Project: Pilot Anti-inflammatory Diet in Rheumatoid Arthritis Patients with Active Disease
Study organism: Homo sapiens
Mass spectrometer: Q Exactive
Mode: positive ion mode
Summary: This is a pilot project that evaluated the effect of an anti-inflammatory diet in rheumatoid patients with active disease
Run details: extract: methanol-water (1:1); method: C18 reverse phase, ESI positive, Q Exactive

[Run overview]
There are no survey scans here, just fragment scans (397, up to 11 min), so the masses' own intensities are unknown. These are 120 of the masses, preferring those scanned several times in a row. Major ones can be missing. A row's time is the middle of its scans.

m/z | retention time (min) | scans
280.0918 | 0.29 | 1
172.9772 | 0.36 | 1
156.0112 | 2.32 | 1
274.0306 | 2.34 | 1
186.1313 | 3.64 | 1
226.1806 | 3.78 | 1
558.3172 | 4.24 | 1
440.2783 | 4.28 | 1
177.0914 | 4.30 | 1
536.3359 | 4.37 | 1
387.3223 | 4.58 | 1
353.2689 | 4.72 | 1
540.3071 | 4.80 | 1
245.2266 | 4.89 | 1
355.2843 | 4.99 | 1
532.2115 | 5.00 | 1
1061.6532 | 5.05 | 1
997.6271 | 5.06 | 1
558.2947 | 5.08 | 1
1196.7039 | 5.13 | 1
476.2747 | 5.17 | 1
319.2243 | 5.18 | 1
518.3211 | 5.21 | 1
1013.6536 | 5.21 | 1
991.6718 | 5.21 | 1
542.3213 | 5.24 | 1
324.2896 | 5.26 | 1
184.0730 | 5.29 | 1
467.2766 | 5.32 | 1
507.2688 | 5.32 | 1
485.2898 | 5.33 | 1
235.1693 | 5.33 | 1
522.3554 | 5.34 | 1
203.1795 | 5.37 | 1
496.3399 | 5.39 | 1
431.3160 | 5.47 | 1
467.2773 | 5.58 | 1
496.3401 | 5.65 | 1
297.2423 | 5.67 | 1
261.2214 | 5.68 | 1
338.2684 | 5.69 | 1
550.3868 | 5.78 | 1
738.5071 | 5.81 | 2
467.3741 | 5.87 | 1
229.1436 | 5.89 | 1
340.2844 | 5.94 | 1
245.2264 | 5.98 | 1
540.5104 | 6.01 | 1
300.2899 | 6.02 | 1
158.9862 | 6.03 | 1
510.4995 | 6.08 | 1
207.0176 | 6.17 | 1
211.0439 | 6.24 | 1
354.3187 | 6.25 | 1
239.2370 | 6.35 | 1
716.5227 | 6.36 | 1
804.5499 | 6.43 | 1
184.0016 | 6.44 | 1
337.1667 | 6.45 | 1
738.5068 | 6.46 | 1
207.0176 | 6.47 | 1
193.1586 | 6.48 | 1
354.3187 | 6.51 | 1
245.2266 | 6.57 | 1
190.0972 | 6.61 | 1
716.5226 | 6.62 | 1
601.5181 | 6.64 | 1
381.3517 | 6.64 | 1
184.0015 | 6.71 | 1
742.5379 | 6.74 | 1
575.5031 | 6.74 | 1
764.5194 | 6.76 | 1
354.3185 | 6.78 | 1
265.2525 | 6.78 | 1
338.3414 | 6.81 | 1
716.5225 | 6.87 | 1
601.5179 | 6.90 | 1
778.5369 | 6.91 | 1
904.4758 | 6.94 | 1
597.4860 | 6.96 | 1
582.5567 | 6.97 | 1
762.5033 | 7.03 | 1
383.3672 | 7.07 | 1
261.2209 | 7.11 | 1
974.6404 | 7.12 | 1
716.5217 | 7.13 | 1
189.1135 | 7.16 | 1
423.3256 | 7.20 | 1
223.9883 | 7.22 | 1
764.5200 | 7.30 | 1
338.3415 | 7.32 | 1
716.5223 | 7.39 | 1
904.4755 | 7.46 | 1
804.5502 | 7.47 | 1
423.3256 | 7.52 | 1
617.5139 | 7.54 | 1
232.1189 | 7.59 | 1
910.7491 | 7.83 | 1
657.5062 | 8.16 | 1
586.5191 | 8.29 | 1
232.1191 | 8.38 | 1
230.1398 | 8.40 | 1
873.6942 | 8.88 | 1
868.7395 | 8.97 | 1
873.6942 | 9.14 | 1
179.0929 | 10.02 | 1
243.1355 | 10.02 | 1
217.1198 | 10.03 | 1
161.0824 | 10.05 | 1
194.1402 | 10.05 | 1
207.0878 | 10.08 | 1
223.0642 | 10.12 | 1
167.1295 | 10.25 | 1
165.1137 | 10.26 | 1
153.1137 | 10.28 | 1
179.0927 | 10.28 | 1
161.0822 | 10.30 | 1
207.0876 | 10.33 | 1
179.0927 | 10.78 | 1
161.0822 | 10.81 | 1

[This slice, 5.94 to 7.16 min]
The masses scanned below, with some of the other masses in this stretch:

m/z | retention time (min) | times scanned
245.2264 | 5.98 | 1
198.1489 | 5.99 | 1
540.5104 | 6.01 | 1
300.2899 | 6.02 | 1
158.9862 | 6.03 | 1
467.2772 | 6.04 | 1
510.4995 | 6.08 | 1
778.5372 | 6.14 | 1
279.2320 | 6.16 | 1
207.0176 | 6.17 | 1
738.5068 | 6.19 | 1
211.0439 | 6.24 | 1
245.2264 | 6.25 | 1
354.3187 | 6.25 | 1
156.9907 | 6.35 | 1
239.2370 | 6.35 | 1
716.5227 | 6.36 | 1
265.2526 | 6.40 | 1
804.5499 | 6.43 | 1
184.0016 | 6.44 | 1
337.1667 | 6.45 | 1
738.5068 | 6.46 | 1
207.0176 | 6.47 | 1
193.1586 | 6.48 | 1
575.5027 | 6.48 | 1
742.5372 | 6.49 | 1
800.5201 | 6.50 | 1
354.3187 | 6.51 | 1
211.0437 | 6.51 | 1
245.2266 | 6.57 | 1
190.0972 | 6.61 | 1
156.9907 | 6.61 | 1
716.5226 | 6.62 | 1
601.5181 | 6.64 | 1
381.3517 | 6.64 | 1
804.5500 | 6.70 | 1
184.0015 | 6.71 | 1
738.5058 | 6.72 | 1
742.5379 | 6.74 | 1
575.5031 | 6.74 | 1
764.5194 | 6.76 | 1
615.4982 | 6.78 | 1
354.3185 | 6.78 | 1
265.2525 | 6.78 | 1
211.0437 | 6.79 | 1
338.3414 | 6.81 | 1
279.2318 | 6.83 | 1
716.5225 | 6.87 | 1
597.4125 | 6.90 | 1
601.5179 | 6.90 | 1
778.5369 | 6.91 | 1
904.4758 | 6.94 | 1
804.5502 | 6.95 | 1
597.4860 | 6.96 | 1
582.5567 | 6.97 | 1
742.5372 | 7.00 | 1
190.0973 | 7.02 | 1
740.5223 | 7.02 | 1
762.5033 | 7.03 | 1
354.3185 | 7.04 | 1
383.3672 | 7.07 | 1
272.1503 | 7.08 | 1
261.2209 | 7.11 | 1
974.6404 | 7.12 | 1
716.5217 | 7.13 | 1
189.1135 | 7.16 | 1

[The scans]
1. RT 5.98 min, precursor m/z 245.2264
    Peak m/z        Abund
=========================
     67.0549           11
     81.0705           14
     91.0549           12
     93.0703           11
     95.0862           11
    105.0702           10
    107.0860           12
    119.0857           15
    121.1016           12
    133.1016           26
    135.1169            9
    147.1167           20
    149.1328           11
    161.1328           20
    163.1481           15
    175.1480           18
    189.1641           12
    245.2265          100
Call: Composition C18H29+; not identified further.
Annotated peaks: 67.0549 = C5H7+ | 81.0705 = C6H9+ | 91.0549 = C7H7+ | 93.0703 = C7H9+ | 95.0862 = C7H11+ | 105.0702 = C8H9+ | 107.0860 = C8H11+ | 119.0857 = C9H11+ | 121.1016 = C9H13+ | 133.1016 = C10H13+ | 135.1169 = C10H15+ | 147.1167 = C11H15+ loss of C7H14 | 149.1328 = C11H17+ loss of C7H12 | 161.1328 = C12H17+ loss of C6H12 | 163.1481 = C12H19+ loss of C6H10 | 175.1480 = C13H19+ loss of C5H10 | 189.1641 = C14H21+ loss of C4H8 | 245.2265 = C18H29+ precursor

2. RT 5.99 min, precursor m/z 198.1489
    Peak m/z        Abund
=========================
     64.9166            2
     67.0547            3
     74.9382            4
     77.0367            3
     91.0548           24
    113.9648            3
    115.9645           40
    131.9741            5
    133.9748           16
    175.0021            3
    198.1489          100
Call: Best ion formula, uncertain: C11H20NO2+. Another ion of the same compound would help confirm this.

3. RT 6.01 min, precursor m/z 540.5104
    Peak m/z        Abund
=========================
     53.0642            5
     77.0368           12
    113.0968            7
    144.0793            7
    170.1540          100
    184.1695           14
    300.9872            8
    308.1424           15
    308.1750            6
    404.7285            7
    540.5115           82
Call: Fragments with one fitting formula: 113.0968 C7H13O+. Formula candidates: C32H66N3O3+, score 0.11. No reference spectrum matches.

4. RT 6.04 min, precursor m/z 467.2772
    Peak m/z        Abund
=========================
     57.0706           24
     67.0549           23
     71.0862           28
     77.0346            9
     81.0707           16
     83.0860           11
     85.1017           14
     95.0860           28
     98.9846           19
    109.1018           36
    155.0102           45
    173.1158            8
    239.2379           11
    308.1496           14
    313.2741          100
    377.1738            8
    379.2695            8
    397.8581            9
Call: Best ion formula, uncertain: C22H44O8P+.
Annotated peaks: 57.0706 = C4H9+ | 67.0549 = C5H7+ | 71.0862 = C5H11+ | 81.0707 = C6H9+ | 83.0860 = C6H11+ | 85.1017 = C6H13+ | 95.0860 = C7H11+ | 98.9846 = H4O4P+ | 109.1018 = C8H13+ | 155.0102 = C3H8O5P+ | 239.2379 = C16H31O+ | 313.2741 = C19H37O3+

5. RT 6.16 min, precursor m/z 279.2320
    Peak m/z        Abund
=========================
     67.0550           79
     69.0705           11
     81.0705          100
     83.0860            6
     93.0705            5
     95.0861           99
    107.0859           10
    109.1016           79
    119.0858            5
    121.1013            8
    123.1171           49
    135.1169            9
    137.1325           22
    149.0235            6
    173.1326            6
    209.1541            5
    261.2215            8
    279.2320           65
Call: Composition C18H31O2+; not identified further. Class: Fatty Acyls.
Annotated peaks: 67.0550 = C5H7+ | 69.0705 = C5H9+ | 81.0705 = C6H9+ | 83.0860 = C6H11+ | 93.0705 = C7H9+ | 95.0861 = C7H11+ | 107.0859 = C8H11+ | 109.1016 = C8H13+ | 119.0858 = C9H11+ | 121.1013 = C9H13+ | 123.1171 = C9H15+ | 135.1169 = C10H15+ | 137.1325 = C10H17+ | 209.1541 = C13H21O2+ loss of C5H10 | 261.2215 = C18H29O+ loss of H2O | 279.2320 = C18H31O2+ precursor

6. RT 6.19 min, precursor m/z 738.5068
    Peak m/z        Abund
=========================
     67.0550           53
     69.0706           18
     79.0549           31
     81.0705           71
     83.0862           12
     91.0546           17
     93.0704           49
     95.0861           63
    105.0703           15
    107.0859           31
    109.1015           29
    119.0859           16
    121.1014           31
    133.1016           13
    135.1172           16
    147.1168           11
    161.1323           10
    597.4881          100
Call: phosphatidylethanolamine; PE 36:5; C41H72NO8P; [M+H]+.
Annotated peaks: 67.0550 = C5H7+ | 69.0706 = C5H9+ | 79.0549 = C6H7+ | 81.0705 = C6H9+ | 83.0862 = C6H11+ | 91.0546 = C7H7+ | 93.0704 = C7H9+ | 95.0861 = C7H11+ | 105.0703 = C8H9+ | 107.0859 = C8H11+ | 109.1015 = C8H13+ | 119.0859 = C9H11+ | 121.1014 = C9H13+ | 133.1016 = C10H13+ | 135.1172 = C10H15+ | 147.1168 = C11H15+ | 161.1323 = C12H17+

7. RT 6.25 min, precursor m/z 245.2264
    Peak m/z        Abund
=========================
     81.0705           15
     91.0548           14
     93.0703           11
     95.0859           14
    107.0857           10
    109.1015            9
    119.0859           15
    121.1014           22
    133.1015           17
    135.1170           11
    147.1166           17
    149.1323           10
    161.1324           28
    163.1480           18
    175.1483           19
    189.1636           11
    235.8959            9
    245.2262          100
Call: Composition C18H29+; not identified further.
Annotated peaks: 81.0705 = C6H9+ | 91.0548 = C7H7+ | 93.0703 = C7H9+ | 95.0859 = C7H11+ | 107.0857 = C8H11+ | 109.1015 = C8H13+ | 119.0859 = C9H11+ | 121.1014 = C9H13+ | 133.1015 = C10H13+ | 135.1170 = C10H15+ | 147.1166 = C11H15+ loss of C7H14 | 149.1323 = C11H17+ loss of C7H12 | 161.1324 = C12H17+ loss of C6H12 | 163.1480 = C12H19+ loss of C6H10 | 175.1483 = C13H19+ loss of C5H10 | 189.1636 = C14H21+ loss of C4H8 | 245.2262 = C18H29+ precursor

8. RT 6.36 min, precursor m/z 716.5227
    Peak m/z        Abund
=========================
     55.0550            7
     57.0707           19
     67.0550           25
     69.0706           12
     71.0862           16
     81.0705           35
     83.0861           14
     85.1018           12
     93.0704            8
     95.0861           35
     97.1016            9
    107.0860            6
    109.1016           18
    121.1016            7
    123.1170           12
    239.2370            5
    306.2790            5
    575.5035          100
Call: Fragments are those of a phosphatidylethanolamine. Mass fits PE 34:2, C39H74NO8P, as [M+H]+.
Annotated peaks: 55.0550 = C4H7+ | 57.0707 = C4H9+ | 67.0550 = C5H7+ | 69.0706 = C5H9+ | 71.0862 = C5H11+ | 81.0705 = C6H9+ | 83.0861 = C6H11+ | 85.1018 = C6H13+ | 93.0704 = C7H9+ | 95.0861 = C7H11+ | 97.1016 = C7H13+ | 107.0860 = C8H11+ | 109.1016 = C8H13+ | 121.1016 = C9H13+ | 123.1170 = C9H15+ | 239.2370 = C16H31O+ | 306.2790 = C20H36NO+ | 575.5035 = C37H67O4+

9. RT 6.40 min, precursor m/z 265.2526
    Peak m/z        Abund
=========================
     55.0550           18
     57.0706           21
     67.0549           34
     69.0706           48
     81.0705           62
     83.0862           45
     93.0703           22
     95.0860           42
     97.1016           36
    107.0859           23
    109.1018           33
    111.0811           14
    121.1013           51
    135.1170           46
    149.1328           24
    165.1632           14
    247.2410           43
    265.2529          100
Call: C18H34O2, seen as [M+H-H2O]+: FA 18:1. Class: fatty acid.
Annotated peaks: 55.0550 = C4H7+ | 57.0706 = C4H9+ | 67.0549 = C5H7+ | 69.0706 = C5H9+ | 81.0705 = C6H9+ | 83.0862 = C6H11+ | 93.0703 = C7H9+ | 95.0860 = C7H11+ | 97.1016 = C7H13+ | 107.0859 = C8H11+ | 109.1018 = C8H13+ | 111.0811 = C7H11O+ | 121.1013 = C9H13+ | 135.1170 = C10H15+ | 149.1328 = C11H17+ | 265.2529 = C18H33O+ precursor

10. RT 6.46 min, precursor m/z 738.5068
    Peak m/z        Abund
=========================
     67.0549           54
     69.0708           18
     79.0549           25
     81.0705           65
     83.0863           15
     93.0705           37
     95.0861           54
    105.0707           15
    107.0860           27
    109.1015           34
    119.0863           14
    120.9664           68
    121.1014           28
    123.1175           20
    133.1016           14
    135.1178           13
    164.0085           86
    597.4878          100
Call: Best ion formula, uncertain: C41H73NO8P+.
Annotated peaks: 67.0549 = C5H7+ | 69.0708 = C5H9+ | 79.0549 = C6H7+ | 81.0705 = C6H9+ | 83.0863 = C6H11+ | 93.0705 = C7H9+ | 95.0861 = C7H11+ | 105.0707 = C8H9+ | 107.0860 = C8H11+ | 109.1015 = C8H13+ | 119.0863 = C9H11+ | 121.1014 = C9H13+ | 123.1175 = C9H15+ | 133.1016 = C10H13+ | 135.1178 = C10H15+

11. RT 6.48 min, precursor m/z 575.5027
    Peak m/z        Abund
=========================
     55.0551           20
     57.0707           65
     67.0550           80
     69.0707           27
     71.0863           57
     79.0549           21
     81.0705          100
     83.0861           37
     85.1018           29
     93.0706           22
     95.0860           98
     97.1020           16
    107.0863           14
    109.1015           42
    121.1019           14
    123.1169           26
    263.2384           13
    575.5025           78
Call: C37H67O4+; most likely C37H68O5 as [M+H-H2O]+. No structure assigned. Class: Glycerolipids.
Annotated peaks: 55.0551 = C4H7+ | 57.0707 = C4H9+ | 67.0550 = C5H7+ | 69.0707 = C5H9+ | 71.0863 = C5H11+ | 79.0549 = C6H7+ | 81.0705 = C6H9+ | 83.0861 = C6H11+ | 85.1018 = C6H13+ | 93.0706 = C7H9+ | 95.0860 = C7H11+ | 97.1020 = C7H13+ | 107.0863 = C8H11+ | 109.1015 = C8H13+ | 121.1019 = C9H13+ | 123.1169 = C9H15+ | 263.2384 = C18H31O+ | 575.5025 = C37H67O4+ precursor

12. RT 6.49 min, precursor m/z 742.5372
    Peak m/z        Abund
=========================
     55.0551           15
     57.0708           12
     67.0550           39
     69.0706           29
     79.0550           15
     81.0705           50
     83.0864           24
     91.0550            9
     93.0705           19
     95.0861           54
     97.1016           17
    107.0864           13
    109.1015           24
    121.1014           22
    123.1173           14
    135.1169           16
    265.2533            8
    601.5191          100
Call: Composition C41H77NO8P+; not identified further. Class: Glycerophospholipids.
Annotated peaks: 55.0551 = C4H7+ | 57.0708 = C4H9+ | 67.0550 = C5H7+ | 69.0706 = C5H9+ | 79.0550 = C6H7+ | 81.0705 = C6H9+ | 83.0864 = C6H11+ | 91.0550 = C7H7+ | 93.0705 = C7H9+ | 95.0861 = C7H11+ | 97.1016 = C7H13+ | 107.0864 = C8H11+ | 109.1015 = C8H13+ | 121.1014 = C9H13+ | 123.1173 = C9H15+ | 135.1169 = C10H15+ | 265.2533 = C18H33O+ | 601.5191 = C39H69O4+

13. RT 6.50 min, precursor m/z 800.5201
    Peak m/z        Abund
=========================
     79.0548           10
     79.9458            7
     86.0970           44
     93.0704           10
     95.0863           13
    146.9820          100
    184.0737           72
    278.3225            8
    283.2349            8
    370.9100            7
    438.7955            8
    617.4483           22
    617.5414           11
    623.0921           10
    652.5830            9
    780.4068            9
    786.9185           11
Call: Likely the lipid PC 36:6 (C44H76NO8P, [M+Na]+).
Annotated peaks: 79.0548 = C6H7+ | 86.0970 = C5H12N+ | 93.0704 = C7H9+ | 95.0863 = C7H11+ | 146.9820 = C2H5NaO4P+

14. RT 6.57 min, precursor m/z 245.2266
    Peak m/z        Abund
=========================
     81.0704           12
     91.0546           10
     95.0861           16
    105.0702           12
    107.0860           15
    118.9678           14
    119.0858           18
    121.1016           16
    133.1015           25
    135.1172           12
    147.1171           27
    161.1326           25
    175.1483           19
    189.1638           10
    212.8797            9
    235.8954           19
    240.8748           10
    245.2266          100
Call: Composition C18H29+; not identified further.
Annotated peaks: 81.0704 = C6H9+ | 91.0546 = C7H7+ | 95.0861 = C7H11+ | 105.0702 = C8H9+ | 107.0860 = C8H11+ | 119.0858 = C9H11+ | 121.1016 = C9H13+ | 133.1015 = C10H13+ | 135.1172 = C10H15+ | 147.1171 = C11H15+ loss of C7H14 | 161.1326 = C12H17+ loss of C6H12 | 175.1483 = C13H19+ loss of C5H10 | 189.1638 = C14H21+ loss of C4H8 | 245.2266 = C18H29+ precursor
Ranked candidates for C18H30O [M+H-H2O]+: 14% octadeca-7,9,12,15-tetraen-6-ol, CCC=CCC=CCC=CC=CC(O)CCCCC | 9% octadeca-4,6,9,12-tetraen-3-ol, CCCCCC=CCC=CCC=CC=CC(O)CC | 77% something else

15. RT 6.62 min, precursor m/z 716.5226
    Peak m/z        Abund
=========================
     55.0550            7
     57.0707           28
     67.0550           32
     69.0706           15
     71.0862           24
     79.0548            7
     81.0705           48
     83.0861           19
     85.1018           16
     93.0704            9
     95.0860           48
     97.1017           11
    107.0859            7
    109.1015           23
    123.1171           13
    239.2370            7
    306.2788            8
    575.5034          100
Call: phosphatidylethanolamine; PE 34:2; C39H74NO8P; [M+H]+.
Annotated peaks: 55.0550 = C4H7+ | 57.0707 = C4H9+ | 67.0550 = C5H7+ | 69.0706 = C5H9+ | 71.0862 = C5H11+ | 79.0548 = C6H7+ | 81.0705 = C6H9+ | 83.0861 = C6H11+ | 85.1018 = C6H13+ | 93.0704 = C7H9+ | 95.0860 = C7H11+ | 97.1017 = C7H13+ | 107.0859 = C8H11+ | 109.1015 = C8H13+ | 123.1171 = C9H15+ | 239.2370 = C16H31O+ | 575.5034 = C37H67O4+

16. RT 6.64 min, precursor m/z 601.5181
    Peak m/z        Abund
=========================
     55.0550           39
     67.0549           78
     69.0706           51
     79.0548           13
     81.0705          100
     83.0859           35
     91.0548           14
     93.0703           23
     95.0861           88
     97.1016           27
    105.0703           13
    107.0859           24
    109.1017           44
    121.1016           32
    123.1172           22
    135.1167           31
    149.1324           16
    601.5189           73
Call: C39H69O4+; most likely C39H70O5 as [M+H-H2O]+. No structure assigned. Class: Glycerolipids.
Annotated peaks: 55.0550 = C4H7+ | 67.0549 = C5H7+ | 69.0706 = C5H9+ | 79.0548 = C6H7+ | 81.0705 = C6H9+ | 83.0859 = C6H11+ | 91.0548 = C7H7+ | 93.0703 = C7H9+ | 95.0861 = C7H11+ | 97.1016 = C7H13+ | 105.0703 = C8H9+ | 107.0859 = C8H11+ | 109.1017 = C8H13+ | 121.1016 = C9H13+ | 123.1172 = C9H15+ | 135.1167 = C10H15+ | 149.1324 = C11H17+ | 601.5189 = C39H69O4+ precursor

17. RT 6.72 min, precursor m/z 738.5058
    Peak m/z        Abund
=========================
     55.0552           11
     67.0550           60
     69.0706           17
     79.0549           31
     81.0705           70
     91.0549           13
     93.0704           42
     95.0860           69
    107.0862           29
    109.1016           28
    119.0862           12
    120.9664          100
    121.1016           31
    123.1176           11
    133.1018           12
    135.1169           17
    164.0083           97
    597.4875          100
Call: phosphatidylethanolamine; PE 36:5; C41H72NO8P; [M+H]+. Only the total of carbons and double bonds is known.
Annotated peaks: 55.0552 = C4H7+ | 67.0550 = C5H7+ | 69.0706 = C5H9+ | 79.0549 = C6H7+ | 81.0705 = C6H9+ | 91.0549 = C7H7+ | 93.0704 = C7H9+ | 95.0860 = C7H11+ | 107.0862 = C8H11+ | 109.1016 = C8H13+ | 119.0862 = C9H11+ | 121.1016 = C9H13+ | 123.1176 = C9H15+ | 133.1018 = C10H13+ | 135.1169 = C10H15+

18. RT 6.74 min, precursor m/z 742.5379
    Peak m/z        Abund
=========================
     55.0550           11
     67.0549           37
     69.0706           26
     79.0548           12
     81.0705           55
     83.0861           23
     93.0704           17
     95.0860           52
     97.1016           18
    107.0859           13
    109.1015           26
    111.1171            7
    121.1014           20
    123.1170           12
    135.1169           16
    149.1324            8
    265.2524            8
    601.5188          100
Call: Level 3: PE 36:3 | C41H76NO8P | [M+H]+.
Annotated peaks: 55.0550 = C4H7+ | 67.0549 = C5H7+ | 69.0706 = C5H9+ | 79.0548 = C6H7+ | 81.0705 = C6H9+ | 83.0861 = C6H11+ | 93.0704 = C7H9+ | 95.0860 = C7H11+ | 97.1016 = C7H13+ | 107.0859 = C8H11+ | 109.1015 = C8H13+ | 111.1171 = C8H15+ | 121.1014 = C9H13+ | 123.1170 = C9H15+ | 135.1169 = C10H15+ | 149.1324 = C11H17+ | 601.5188 = C39H69O4+

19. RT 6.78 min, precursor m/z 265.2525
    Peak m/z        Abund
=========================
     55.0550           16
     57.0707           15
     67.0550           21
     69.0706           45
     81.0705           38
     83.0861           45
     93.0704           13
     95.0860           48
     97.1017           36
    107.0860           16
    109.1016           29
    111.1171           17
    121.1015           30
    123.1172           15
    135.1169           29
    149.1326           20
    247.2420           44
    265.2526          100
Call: FA 18:1, C18H34O2, [M+H-H2O]+ (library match). Belongs to fatty acid.
Annotated peaks: 55.0550 = C4H7+ | 57.0707 = C4H9+ | 67.0550 = C5H7+ | 69.0706 = C5H9+ | 81.0705 = C6H9+ | 83.0861 = C6H11+ | 93.0704 = C7H9+ | 95.0860 = C7H11+ | 97.1017 = C7H13+ | 107.0860 = C8H11+ | 109.1016 = C8H13+ | 111.1171 = C8H15+ | 121.1015 = C9H13+ | 123.1172 = C9H15+ | 135.1169 = C10H15+ | 149.1326 = C11H17+ | 247.2420 = C18H31+ loss of H2O | 265.2526 = C18H33O+ precursor

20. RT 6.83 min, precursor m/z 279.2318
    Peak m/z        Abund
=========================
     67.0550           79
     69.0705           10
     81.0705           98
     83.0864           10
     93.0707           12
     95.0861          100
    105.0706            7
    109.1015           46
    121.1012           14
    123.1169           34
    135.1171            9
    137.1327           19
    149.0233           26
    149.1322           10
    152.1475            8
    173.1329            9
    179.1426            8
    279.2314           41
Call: Composition C18H31O2+; not identified further. Class: Fatty Acyls.
Annotated peaks: 67.0550 = C5H7+ | 69.0705 = C5H9+ | 81.0705 = C6H9+ | 83.0864 = C6H11+ | 93.0707 = C7H9+ | 95.0861 = C7H11+ | 105.0706 = C8H9+ | 109.1015 = C8H13+ | 121.1012 = C9H13+ | 123.1169 = C9H15+ | 135.1171 = C10H15+ | 137.1327 = C10H17+ | 149.1322 = C11H17+ | 279.2314 = C18H31O2+ precursor

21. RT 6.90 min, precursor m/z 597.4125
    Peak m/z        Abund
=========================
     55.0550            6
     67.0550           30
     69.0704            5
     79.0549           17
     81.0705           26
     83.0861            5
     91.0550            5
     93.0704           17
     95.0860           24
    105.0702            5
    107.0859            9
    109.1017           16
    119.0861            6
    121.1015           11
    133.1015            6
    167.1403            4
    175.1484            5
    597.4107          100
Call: Formula candidates: C30H62O9P+, score 0.56; C35H58NaO6+, score 0.16; C37H57O6+, score 0.08. Top candidate: [M+H]+ of C30H61O9P. Assuming C30H62O9P+: peaks explained: 175.1484 C13H19+, 133.1015 C10H13+, 121.1015 C9H13+, 119.0861 C9H11+, 109.1017 C8H13+, 107.0859 C8H11+, 105.0702 C8H9+, 95.0860 C7H11+, 93.0704 C7H9+, 91.0550 C7H7+, 83.0861 C6H11+, 81.0705 C6H9+, 79.0549 C6H7+, 69.0704 C5H9+, 67.0550 C5H7+, 55.0550 C4H7+. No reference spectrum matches.

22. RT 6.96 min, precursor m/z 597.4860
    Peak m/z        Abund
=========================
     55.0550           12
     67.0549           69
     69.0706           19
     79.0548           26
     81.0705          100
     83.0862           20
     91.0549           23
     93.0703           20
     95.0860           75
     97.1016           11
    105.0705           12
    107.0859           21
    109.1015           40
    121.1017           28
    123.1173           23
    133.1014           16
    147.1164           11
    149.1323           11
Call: Best ion formula, uncertain: C39H65O4+.
Annotated peaks: 55.0550 = C4H7+ | 67.0549 = C5H7+ | 69.0706 = C5H9+ | 79.0548 = C6H7+ | 81.0705 = C6H9+ | 83.0862 = C6H11+ | 91.0549 = C7H7+ | 93.0703 = C7H9+ | 95.0860 = C7H11+ | 97.1016 = C7H13+ | 105.0705 = C8H9+ | 107.0859 = C8H11+ | 109.1015 = C8H13+ | 121.1017 = C9H13+ | 123.1173 = C9H15+ | 133.1014 = C10H13+ | 147.1164 = C11H15+ | 149.1323 = C11H17+

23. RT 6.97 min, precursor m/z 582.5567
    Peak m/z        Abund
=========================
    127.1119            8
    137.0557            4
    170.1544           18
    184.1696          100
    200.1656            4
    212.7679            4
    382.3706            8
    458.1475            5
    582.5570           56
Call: Fragments with one fitting formula: 170.1544 C10H20NO+, 127.1119 C8H15O+. Formula candidates: C35H72N3O3+, score 0.28. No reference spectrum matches.

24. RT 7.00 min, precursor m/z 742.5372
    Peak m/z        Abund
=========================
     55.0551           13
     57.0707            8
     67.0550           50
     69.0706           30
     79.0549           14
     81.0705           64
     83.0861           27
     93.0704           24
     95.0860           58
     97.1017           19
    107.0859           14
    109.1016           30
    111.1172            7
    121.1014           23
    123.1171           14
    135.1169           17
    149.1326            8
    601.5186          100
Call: phosphatidylethanolamine; PE 36:3; C41H76NO8P; [M+H]+.
Annotated peaks: 55.0551 = C4H7+ | 57.0707 = C4H9+ | 67.0550 = C5H7+ | 69.0706 = C5H9+ | 79.0549 = C6H7+ | 81.0705 = C6H9+ | 83.0861 = C6H11+ | 93.0704 = C7H9+ | 95.0860 = C7H11+ | 97.1017 = C7H13+ | 107.0859 = C8H11+ | 109.1016 = C8H13+ | 111.1172 = C8H15+ | 121.1014 = C9H13+ | 123.1171 = C9H15+ | 135.1169 = C10H15+ | 149.1326 = C11H17+

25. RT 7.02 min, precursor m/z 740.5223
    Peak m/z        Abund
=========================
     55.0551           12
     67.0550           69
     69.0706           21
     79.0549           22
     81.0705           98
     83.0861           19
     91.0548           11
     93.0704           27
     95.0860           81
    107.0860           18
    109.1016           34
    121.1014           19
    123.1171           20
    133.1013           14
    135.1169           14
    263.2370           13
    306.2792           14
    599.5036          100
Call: Level 3: PE 36:4 | C41H74NO8P | [M+H]+.
Annotated peaks: 55.0551 = C4H7+ | 67.0550 = C5H7+ | 69.0706 = C5H9+ | 79.0549 = C6H7+ | 81.0705 = C6H9+ | 83.0861 = C6H11+ | 91.0548 = C7H7+ | 93.0704 = C7H9+ | 95.0860 = C7H11+ | 107.0860 = C8H11+ | 109.1016 = C8H13+ | 121.1014 = C9H13+ | 123.1171 = C9H15+ | 133.1013 = C10H13+ | 135.1169 = C10H15+ | 263.2370 = C18H31O+ | 306.2792 = C20H36NO+ | 599.5036 = C39H67O4+

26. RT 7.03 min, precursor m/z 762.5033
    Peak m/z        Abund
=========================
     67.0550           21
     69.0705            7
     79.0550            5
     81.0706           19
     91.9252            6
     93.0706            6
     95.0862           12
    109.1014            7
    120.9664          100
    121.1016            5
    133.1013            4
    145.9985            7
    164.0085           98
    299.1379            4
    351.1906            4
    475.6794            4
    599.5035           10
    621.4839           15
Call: Elutes with scan 25, and together they fit one molecule, C41H74NO8P, as [M+H]+ there and [M+Na]+ here. So this ion is probably C41H74NNaO8P+.
Annotated peaks: 67.0550 = C5H7+ | 69.0705 = C5H9+ | 79.0550 = C6H7+ | 81.0706 = C6H9+ | 93.0706 = C7H9+ | 95.0862 = C7H11+ | 109.1014 = C8H13+ | 121.1016 = C9H13+ | 145.9985 = C2H6NNaO3P+ | 164.0085 = C2H8NNaO4P+

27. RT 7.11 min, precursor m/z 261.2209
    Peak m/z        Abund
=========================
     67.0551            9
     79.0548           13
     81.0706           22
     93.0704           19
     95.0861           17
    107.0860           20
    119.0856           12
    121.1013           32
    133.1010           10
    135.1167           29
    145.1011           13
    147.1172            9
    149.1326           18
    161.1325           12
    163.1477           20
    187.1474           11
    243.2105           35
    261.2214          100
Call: Composition C18H29O+; not identified further.
Annotated peaks: 67.0551 = C5H7+ | 79.0548 = C6H7+ | 81.0706 = C6H9+ | 93.0704 = C7H9+ | 95.0861 = C7H11+ | 107.0860 = C8H11+ | 119.0856 = C9H11+ | 121.1013 = C9H13+ | 133.1010 = C10H13+ | 135.1167 = C10H15+ | 145.1011 = C11H13+ | 147.1172 = C11H15+ | 149.1326 = C11H17+ | 161.1325 = C12H17+ | 163.1477 = C12H19+ loss of C6H10O | 261.2214 = C18H29O+ precursor

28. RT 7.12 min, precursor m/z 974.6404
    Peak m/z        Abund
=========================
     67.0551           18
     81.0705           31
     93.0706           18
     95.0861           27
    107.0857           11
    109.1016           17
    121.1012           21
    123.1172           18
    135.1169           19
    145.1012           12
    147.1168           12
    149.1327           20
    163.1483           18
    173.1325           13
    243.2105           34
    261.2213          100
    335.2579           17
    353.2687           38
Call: Fragments with one fitting formula: 173.1325 C13H17+, 163.1483 C12H19+, 149.1327 C11H17+, 147.1168 C11H15+, 145.1012 C11H13+, 135.1169 C10H15+, 123.1172 C9H15+, 121.1012 C9H13+, 109.1016 C8H13+, 107.0857 C8H11+, 95.0861 C7H11+, 93.0706 C7H9+, 81.0705 C6H9+. No formula scored well. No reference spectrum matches.

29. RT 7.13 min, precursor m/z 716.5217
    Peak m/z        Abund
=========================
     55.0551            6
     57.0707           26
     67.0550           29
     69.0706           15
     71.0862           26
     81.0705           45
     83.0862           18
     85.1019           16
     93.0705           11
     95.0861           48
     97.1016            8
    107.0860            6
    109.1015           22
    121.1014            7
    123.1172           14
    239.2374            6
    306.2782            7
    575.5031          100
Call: Fragments are those of a phosphatidylethanolamine. Mass fits PE 34:2, C39H74NO8P, as [M+H]+.
Annotated peaks: 55.0551 = C4H7+ | 57.0707 = C4H9+ | 67.0550 = C5H7+ | 69.0706 = C5H9+ | 71.0862 = C5H11+ | 81.0705 = C6H9+ | 83.0862 = C6H11+ | 85.1019 = C6H13+ | 93.0705 = C7H9+ | 95.0861 = C7H11+ | 97.1016 = C7H13+ | 107.0860 = C8H11+ | 109.1015 = C8H13+ | 121.1014 = C9H13+ | 123.1172 = C9H15+ | 239.2374 = C16H31O+

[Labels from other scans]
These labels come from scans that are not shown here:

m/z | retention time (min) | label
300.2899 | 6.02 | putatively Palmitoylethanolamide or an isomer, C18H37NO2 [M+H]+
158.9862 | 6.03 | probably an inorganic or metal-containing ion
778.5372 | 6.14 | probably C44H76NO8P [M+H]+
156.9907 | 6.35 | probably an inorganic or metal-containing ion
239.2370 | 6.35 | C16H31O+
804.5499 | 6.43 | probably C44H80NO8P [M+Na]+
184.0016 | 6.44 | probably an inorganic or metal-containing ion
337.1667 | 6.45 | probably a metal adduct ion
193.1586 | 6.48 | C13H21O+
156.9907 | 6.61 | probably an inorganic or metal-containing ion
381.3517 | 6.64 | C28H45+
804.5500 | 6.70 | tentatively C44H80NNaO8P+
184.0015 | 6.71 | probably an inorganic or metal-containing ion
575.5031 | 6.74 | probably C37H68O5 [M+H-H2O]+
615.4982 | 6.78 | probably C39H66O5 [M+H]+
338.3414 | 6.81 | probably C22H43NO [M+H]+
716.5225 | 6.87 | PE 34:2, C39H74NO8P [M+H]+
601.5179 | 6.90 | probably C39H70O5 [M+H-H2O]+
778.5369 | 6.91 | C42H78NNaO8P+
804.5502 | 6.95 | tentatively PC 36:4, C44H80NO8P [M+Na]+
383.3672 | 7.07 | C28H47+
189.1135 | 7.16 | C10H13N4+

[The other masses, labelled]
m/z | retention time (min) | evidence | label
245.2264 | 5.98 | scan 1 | C18H29+
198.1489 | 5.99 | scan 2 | tentatively C11H20NO2+
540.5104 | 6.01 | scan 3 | no label
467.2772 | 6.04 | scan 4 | tentatively C22H44O8P+
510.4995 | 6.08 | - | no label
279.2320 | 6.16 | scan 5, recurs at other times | C18H31O2+ (perhaps background, or a peak's tail)
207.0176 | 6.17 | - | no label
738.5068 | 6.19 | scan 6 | PE 36:5, C41H72NO8P [M+H]+
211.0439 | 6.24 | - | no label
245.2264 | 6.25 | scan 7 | C18H29+
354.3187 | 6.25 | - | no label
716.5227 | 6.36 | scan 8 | PE 34:2, C39H74NO8P [M+H]+
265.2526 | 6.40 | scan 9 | putatively FA 18:1, C18H34O2 [M+H-H2O]+
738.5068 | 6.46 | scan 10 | tentatively C41H73NO8P+
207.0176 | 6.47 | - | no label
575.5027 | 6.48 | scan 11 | probably C37H68O5 [M+H-H2O]+
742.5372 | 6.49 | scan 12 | C41H77NO8P+
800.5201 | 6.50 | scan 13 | likely PC 36:6, C44H76NO8P [M+Na]+
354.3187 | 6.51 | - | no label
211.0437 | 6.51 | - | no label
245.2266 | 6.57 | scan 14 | C18H29+
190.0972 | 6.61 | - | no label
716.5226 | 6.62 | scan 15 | PE 34:2, C39H74NO8P [M+H]+
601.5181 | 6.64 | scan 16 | probably C39H70O5 [M+H-H2O]+
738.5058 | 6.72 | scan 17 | PE 36:5, C41H72NO8P [M+H]+
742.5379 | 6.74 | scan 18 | PE 36:3, C41H76NO8P [M+H]+
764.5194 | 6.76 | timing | probably [M+Na]+ of the molecule that gives 742.5379 (PE 36:3)
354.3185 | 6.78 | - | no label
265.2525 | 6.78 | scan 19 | putatively FA 18:1, C18H34O2 [M+H-H2O]+
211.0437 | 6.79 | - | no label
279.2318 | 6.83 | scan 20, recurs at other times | C18H31O2+ (perhaps background, or a peak's tail)
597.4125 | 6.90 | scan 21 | no label
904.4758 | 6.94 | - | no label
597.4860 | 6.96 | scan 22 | tentatively C39H65O4+
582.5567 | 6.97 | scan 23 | no label
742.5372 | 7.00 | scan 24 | PE 36:3, C41H76NO8P [M+H]+
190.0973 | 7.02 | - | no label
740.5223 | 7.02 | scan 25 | PE 36:4, C41H74NO8P [M+H]+
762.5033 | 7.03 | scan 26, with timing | probably [M+Na]+ of the molecule that gives 740.5223 (PE 36:4)
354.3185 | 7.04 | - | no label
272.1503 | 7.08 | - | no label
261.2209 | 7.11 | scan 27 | C18H29O+
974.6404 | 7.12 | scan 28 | no label
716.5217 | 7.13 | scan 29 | PE 34:2, C39H74NO8P [M+H]+

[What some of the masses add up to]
- At 6.74 min, 2 masses probably come from one molecule, PE 36:3 (C41H76NO8P): 742.5379 [M+H]+ and 764.5194 [M+Na]+.
- At 7.02 min, 2 masses probably come from one molecule, PE 36:4 (C41H74NO8P): 740.5223 [M+H]+ and 762.5033 [M+Na]+.